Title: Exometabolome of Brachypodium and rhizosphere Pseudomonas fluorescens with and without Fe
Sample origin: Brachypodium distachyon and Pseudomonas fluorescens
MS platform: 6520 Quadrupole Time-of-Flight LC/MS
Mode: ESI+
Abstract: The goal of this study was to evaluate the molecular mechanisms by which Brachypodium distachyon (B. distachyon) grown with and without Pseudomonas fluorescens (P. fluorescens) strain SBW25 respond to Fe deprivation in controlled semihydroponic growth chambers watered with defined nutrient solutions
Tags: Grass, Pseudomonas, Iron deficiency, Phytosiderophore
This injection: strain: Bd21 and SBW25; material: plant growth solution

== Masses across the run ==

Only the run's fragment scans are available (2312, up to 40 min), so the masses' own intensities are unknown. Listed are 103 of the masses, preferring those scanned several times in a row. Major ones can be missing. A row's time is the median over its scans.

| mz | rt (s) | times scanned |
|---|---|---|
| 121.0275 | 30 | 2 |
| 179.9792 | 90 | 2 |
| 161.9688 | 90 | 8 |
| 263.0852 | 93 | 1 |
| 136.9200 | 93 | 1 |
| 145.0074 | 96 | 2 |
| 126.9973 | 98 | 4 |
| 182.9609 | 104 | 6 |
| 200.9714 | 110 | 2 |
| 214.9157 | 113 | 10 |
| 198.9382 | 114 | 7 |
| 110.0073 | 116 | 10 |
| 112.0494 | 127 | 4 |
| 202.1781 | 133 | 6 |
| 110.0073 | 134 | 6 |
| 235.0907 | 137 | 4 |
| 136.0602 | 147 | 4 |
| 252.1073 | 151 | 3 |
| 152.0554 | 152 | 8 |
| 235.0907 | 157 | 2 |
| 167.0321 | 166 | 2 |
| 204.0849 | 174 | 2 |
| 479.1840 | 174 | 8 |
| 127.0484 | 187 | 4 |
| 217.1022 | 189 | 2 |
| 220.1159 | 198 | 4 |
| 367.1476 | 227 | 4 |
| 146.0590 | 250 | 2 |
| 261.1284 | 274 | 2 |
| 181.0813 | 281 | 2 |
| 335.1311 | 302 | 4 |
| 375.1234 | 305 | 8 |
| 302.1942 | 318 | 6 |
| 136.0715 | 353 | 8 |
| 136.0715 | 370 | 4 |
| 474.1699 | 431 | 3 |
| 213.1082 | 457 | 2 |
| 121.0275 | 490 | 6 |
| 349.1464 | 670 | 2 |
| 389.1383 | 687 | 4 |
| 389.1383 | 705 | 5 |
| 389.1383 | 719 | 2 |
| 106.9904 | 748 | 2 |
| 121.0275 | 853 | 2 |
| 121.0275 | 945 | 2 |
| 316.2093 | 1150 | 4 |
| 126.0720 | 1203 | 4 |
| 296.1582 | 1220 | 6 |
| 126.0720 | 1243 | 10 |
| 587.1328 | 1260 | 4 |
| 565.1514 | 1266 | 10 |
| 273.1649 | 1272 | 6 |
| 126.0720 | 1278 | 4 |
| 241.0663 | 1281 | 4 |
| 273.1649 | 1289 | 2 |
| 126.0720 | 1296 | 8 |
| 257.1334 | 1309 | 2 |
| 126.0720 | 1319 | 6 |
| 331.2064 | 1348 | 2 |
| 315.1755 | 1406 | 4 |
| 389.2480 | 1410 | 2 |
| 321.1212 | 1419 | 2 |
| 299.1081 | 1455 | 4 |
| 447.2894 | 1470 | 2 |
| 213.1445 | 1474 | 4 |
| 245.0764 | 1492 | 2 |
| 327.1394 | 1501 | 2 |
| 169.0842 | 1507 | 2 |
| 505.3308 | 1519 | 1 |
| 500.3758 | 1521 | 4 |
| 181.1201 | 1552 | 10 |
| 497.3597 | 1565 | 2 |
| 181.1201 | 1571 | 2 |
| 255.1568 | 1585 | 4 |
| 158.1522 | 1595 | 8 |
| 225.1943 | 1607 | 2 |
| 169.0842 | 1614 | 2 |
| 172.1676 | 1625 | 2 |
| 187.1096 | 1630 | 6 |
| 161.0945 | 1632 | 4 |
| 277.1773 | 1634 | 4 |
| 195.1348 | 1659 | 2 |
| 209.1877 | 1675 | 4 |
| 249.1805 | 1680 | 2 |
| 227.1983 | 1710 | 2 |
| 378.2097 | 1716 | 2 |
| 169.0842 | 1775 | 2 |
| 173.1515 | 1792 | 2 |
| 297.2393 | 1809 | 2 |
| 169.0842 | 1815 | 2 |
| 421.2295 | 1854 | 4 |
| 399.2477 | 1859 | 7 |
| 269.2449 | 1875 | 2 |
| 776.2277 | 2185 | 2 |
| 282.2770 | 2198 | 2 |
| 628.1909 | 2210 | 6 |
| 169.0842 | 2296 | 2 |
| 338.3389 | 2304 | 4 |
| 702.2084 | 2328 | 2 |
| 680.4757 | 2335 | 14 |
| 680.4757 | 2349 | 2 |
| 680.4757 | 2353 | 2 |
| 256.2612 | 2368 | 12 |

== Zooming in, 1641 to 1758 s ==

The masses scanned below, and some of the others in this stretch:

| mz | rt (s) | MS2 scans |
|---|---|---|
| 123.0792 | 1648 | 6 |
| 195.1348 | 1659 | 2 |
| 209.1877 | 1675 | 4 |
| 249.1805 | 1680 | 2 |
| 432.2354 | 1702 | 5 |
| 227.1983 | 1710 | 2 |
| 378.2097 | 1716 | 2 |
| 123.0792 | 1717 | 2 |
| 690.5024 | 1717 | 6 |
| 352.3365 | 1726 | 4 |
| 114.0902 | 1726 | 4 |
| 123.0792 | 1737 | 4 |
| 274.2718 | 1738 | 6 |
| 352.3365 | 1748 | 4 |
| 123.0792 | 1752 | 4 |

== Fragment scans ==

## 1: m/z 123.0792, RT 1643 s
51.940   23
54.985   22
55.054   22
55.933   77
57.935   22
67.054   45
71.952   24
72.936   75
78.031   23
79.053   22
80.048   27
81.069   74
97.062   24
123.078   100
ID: Ion formula probably C8H11O+. Much of the strong signal is not assigned to this ion.

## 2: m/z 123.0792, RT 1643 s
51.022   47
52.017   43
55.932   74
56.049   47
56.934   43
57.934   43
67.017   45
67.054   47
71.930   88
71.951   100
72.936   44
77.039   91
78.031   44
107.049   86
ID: Likely formula C8H10O ([M+H]+, ion C8H11O+). Much of the strong signal is not assigned to this ion.

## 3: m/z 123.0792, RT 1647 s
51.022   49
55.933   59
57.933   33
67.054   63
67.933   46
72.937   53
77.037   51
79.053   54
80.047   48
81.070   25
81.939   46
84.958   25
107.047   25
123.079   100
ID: Likely formula C8H10O ([M+H]+, ion C8H11O+). Much of the strong signal is not assigned to this ion.

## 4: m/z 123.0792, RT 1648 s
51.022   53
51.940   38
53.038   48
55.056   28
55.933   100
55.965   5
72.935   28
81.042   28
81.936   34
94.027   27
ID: Ion formula C8H11O+; adduct and structure open. This scan alone may not settle the call. Much of the strong signal is not assigned to this ion.

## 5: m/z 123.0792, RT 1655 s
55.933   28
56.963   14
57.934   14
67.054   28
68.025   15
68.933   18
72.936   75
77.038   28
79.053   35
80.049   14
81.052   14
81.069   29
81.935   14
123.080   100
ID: Likely formula C8H10O ([M+H]+, ion C8H11O+).

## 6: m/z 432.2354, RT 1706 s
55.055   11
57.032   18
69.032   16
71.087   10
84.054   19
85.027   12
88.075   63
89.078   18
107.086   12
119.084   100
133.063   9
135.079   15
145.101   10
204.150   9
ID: Ion formula probably C24H34NO6+. This scan alone may not settle the call. Confidence 0.88.
Annotated peaks: 145.101 C11H13+; 135.079 C9H11O+; 133.063 C9H9O+; 119.084 C9H11+; 85.027 C4H5O2+; 69.032 C4H5O+; 57.032 C3H5O+

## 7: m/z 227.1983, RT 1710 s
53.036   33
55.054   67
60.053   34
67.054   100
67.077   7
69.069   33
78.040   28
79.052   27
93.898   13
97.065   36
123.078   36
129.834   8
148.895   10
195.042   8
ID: Ion formula C14H27O2+; adduct and structure open. Confidence 0.91.
Annotated peaks: 123.078 C8H11O+; 97.065 C6H9O+; 69.069 C5H9+; 67.054 C5H7+; 55.054 C4H7+
Chance of each structure for C14H26O2 [M+H]+: 0.06 9E-Dodecenyl acetate, CCC=CCCCCCCCCOC(C)=O; 0.03 10E-Dodecenyl acetate, CC=CCCCCCCCCCOC(C)=O; 0.91 none of these

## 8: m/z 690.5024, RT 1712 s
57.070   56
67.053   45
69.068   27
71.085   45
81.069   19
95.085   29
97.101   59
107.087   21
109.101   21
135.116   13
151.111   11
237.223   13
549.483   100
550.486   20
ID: Fragments are those of a phosphatidylethanolamine. Mass fits PE 32:1, C37H72NO8P, as [M+H]+. Only the total of carbons and double bonds is known.
Annotated peaks: 549.483 C35H65O4+; 151.111 C10H15O+; 135.116 C10H15+; 97.101 C7H13+; 95.085 C7H11+; 81.069 C6H9+; 71.085 C5H11+; 69.068 C5H9+; 57.070 C4H9+

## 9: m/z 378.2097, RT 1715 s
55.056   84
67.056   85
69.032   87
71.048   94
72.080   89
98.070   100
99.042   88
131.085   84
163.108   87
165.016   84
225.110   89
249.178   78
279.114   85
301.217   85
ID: Ion formula probably C17H32NO8+. Much of the strong signal is not assigned to this ion.

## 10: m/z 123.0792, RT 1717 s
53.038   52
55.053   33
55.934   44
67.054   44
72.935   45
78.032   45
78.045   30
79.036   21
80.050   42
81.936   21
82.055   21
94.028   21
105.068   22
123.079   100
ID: Ion formula C8H11O+; adduct and structure open. Much of the strong signal is not assigned to this ion.

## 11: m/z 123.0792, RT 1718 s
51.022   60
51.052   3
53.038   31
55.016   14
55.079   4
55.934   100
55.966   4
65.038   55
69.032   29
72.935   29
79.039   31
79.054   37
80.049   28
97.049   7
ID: Likely formula C8H10O ([M+H]+, ion C8H11O+). Confidence 0.83.
Annotated peaks: 79.054 C6H7+ (C2H4O lost); 69.032 C4H5O+ (C4H6 lost); 65.038 C5H5+ (C3H6O lost); 53.038 C4H5+ (C4H6O lost); 51.022 C4H3+ (C4H8O lost)
Chance of each structure for C8H10O [M+H]+: 0.11 3-Methylanisole, COc1cccc(C)c1; 0.07 4-Methylanisole, COc1ccc(C)cc1; 0.82 none of these

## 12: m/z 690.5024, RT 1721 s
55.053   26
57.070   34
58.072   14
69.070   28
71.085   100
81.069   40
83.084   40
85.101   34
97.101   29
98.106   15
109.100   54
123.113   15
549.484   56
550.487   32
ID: Level 3: PE 32:1 | C37H72NO8P | [M+H]+. Only the total of carbons and double bonds is known.
Annotated peaks: 549.484 C35H65O4+; 109.100 C8H13+; 97.101 C7H13+; 85.101 C6H13+; 83.084 C6H11+; 81.069 C6H9+; 71.085 C5H11+; 69.070 C5H9+; 57.070 C4H9+; 55.053 C4H7+

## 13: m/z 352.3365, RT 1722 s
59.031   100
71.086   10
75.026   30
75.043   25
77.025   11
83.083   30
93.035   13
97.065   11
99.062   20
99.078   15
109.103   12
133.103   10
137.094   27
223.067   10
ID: Small ions: 97.065 C6H9O+, 75.043 C3H7O2+, 71.086 C5H11+.

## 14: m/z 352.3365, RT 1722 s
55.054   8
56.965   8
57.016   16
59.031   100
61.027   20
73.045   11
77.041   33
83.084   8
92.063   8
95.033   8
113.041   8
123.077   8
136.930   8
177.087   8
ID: Small ions: 83.084 C6H11+, 61.027 C2H5O2+, 55.054 C4H7+.

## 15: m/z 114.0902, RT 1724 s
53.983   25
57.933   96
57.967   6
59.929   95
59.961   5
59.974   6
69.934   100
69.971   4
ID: Ion formula probably C6H12NO+. Much of the strong signal is not assigned to this ion.

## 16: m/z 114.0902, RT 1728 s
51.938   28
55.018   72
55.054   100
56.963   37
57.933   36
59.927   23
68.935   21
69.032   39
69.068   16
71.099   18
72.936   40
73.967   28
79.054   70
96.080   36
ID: Ion formula C6H12NO+; adduct and structure open. Confidence 0.99.
Annotated peaks: 96.080 C6H10N+ (H2O lost); 79.054 C6H7+ (H2O + NH3 lost); 69.068 C5H9+ (CH3NO lost); 69.032 C4H5O+ (C2H7N lost); 55.054 C4H7+ (C2H5NO lost); 55.018 C3H3O+ (C3H9N lost)
Chance of each structure for C6H11NO [M+H]+: 0.11 Caprolactam, OC1=NCCCCC1; 0.89 none of these

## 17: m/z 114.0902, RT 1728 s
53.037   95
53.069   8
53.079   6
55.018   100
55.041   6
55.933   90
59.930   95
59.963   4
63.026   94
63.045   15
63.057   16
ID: Ion formula C6H12NO+; adduct and structure open. Much of the strong signal is not assigned to this ion.

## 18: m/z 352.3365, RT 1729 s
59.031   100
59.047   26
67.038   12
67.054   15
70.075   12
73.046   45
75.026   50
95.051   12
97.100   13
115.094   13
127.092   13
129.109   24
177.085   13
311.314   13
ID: Small ions: 97.100 C7H13+, 67.054 C5H7+.

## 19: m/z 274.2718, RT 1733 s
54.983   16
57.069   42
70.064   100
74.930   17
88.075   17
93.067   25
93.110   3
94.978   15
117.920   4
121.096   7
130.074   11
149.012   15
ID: Likely formula C16H35NO2 ([M+H]+, ion C16H36NO2+). Confidence 0.83. Likely class: Fatty Acyls.
Annotated peaks: 88.075 C4H10NO+; 70.064 C4H8N+; 57.069 C4H9+
Chance of each structure: 0.44 Lauryldiethanolamine, CCCCCCCCCCCCN(CCO)CCO as [M+H]+; 0.06 Ethyl myristate, CCCCCCCCCCCCCC(=O)OCC as [M+NH4]+; 0.50 none of these

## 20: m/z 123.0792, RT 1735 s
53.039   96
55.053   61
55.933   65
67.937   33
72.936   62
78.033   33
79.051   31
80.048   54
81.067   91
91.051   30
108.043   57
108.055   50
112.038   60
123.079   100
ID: Ion formula C8H11O+; adduct and structure open. Much of the strong signal is not assigned to this ion.

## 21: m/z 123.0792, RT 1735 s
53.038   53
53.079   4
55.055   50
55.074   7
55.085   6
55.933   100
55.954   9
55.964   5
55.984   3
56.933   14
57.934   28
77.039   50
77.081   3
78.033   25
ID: Ion formula probably C8H11O+. This scan alone may not settle the call. Much of the strong signal is not assigned to this ion.

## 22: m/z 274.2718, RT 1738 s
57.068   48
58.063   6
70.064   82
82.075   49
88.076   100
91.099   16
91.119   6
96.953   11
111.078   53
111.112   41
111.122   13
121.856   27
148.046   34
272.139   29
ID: Likely formula C16H35NO2 ([M+H]+, ion C16H36NO2+). Much of the strong signal is not assigned to this ion.

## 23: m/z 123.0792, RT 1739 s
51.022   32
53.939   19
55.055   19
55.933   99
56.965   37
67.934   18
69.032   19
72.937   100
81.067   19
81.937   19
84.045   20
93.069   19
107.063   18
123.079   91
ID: Likely formula C8H10O ([M+H]+, ion C8H11O+). Much of the strong signal is not assigned to this ion.

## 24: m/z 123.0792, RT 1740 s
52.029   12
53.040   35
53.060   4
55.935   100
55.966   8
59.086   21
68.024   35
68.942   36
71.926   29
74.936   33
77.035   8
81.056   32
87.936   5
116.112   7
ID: Ion formula C8H11O+; adduct and structure open. This scan alone may not settle the call. Much of the strong signal is not assigned to this ion.

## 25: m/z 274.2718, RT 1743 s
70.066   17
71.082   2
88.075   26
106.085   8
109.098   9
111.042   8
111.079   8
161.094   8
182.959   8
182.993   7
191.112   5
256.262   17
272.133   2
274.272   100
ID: Ion formula C16H36NO2+; adduct and structure open. Confidence 0.99.
Annotated peaks: 274.272 precursor; 256.262 C16H34NO+ (H2O lost); 111.079 C7H11O+; 106.085 C4H12NO2+; 88.075 C4H10NO+; 70.066 C4H8N+

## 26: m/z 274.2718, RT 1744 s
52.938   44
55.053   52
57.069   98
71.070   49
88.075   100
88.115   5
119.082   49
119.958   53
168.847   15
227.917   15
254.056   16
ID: Ion formula C16H36NO2+; adduct and structure open. Confidence 0.91.
Annotated peaks: 88.075 C4H10NO+; 57.069 C4H9+; 55.053 C4H7+

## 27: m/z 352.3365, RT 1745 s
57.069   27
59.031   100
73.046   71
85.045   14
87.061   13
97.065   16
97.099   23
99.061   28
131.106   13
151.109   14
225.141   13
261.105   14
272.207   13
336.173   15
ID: Small ions: 57.069 C4H9+.

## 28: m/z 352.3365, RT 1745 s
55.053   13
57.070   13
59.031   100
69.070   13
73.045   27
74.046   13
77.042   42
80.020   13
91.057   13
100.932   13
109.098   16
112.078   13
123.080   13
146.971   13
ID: Small ions: 69.070 C5H9+, 57.070 C4H9+.

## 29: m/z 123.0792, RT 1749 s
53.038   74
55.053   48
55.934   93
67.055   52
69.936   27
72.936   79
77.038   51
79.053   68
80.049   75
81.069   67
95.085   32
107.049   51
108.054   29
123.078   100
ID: Precursor loses CO to 95.085, C2H2O to 81.069, C2H6O to 77.038. Small ions: 95.085 C7H11+, 81.069 C6H9+, 80.049 C5H6N+, 77.038 C6H5+, 53.038 C4H5+.

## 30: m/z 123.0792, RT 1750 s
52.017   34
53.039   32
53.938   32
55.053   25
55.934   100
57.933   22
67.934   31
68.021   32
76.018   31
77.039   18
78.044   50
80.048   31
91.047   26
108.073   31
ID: Likely formula C8H10O ([M+H]+, ion C8H11O+). Much of the strong signal is not assigned to this ion.

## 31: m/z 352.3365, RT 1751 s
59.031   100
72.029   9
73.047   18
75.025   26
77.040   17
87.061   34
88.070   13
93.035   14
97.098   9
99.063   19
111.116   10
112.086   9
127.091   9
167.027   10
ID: Small ions: 111.116 C8H15+.

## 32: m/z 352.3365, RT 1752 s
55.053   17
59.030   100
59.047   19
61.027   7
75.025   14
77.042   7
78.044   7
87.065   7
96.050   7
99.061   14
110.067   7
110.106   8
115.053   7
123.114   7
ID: Small ions: 115.053 C9H7+, 61.027 C2H5O2+, 55.053 C4H7+.

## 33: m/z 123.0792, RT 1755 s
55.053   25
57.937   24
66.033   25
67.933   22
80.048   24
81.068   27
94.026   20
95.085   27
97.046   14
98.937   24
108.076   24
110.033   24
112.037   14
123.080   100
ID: Ion formula probably C8H11O+. Much of the strong signal is not assigned to this ion.

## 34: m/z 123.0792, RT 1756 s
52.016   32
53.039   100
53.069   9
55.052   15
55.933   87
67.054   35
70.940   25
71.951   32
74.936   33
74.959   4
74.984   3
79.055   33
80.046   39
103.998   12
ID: Likely formula C8H10O ([M+H]+, ion C8H11O+). Much of the strong signal is not assigned to this ion.

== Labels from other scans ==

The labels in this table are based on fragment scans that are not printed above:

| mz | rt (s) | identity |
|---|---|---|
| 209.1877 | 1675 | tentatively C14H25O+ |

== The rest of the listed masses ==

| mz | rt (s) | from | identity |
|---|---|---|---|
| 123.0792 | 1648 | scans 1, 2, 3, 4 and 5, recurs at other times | probably C8H10O [M+H]+ (the spectrum may be mixed) (perhaps background, or a peak's tail) |
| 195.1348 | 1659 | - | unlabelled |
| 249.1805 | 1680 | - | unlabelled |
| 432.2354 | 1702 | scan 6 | tentatively C24H34NO6+ |
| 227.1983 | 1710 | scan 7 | C14H27O2+ |
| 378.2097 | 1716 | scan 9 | tentatively C17H32NO8+ (the spectrum may be mixed) |
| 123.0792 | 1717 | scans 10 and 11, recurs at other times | probably C8H10O [M+H]+ (perhaps background, or a peak's tail) |
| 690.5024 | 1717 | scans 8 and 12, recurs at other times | PE 32:1, C37H72NO8P [M+H]+ (perhaps background, or a peak's tail) |
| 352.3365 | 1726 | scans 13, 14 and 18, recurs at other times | unlabelled (perhaps background, or a peak's tail) |
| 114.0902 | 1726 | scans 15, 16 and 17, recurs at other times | tentatively C6H12NO+ (the spectrum may be mixed) (perhaps background, or a peak's tail) |
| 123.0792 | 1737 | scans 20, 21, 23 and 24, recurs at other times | probably C8H10O [M+H]+ (the spectrum may be mixed) (perhaps background, or a peak's tail) |
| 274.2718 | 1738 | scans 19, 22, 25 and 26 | probably C16H35NO2 [M+H]+ |
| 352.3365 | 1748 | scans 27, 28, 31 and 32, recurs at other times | unlabelled (perhaps background, or a peak's tail) |
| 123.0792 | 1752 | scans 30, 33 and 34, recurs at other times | probably C8H10O [M+H]+ (the spectrum may be mixed) (perhaps background, or a peak's tail) |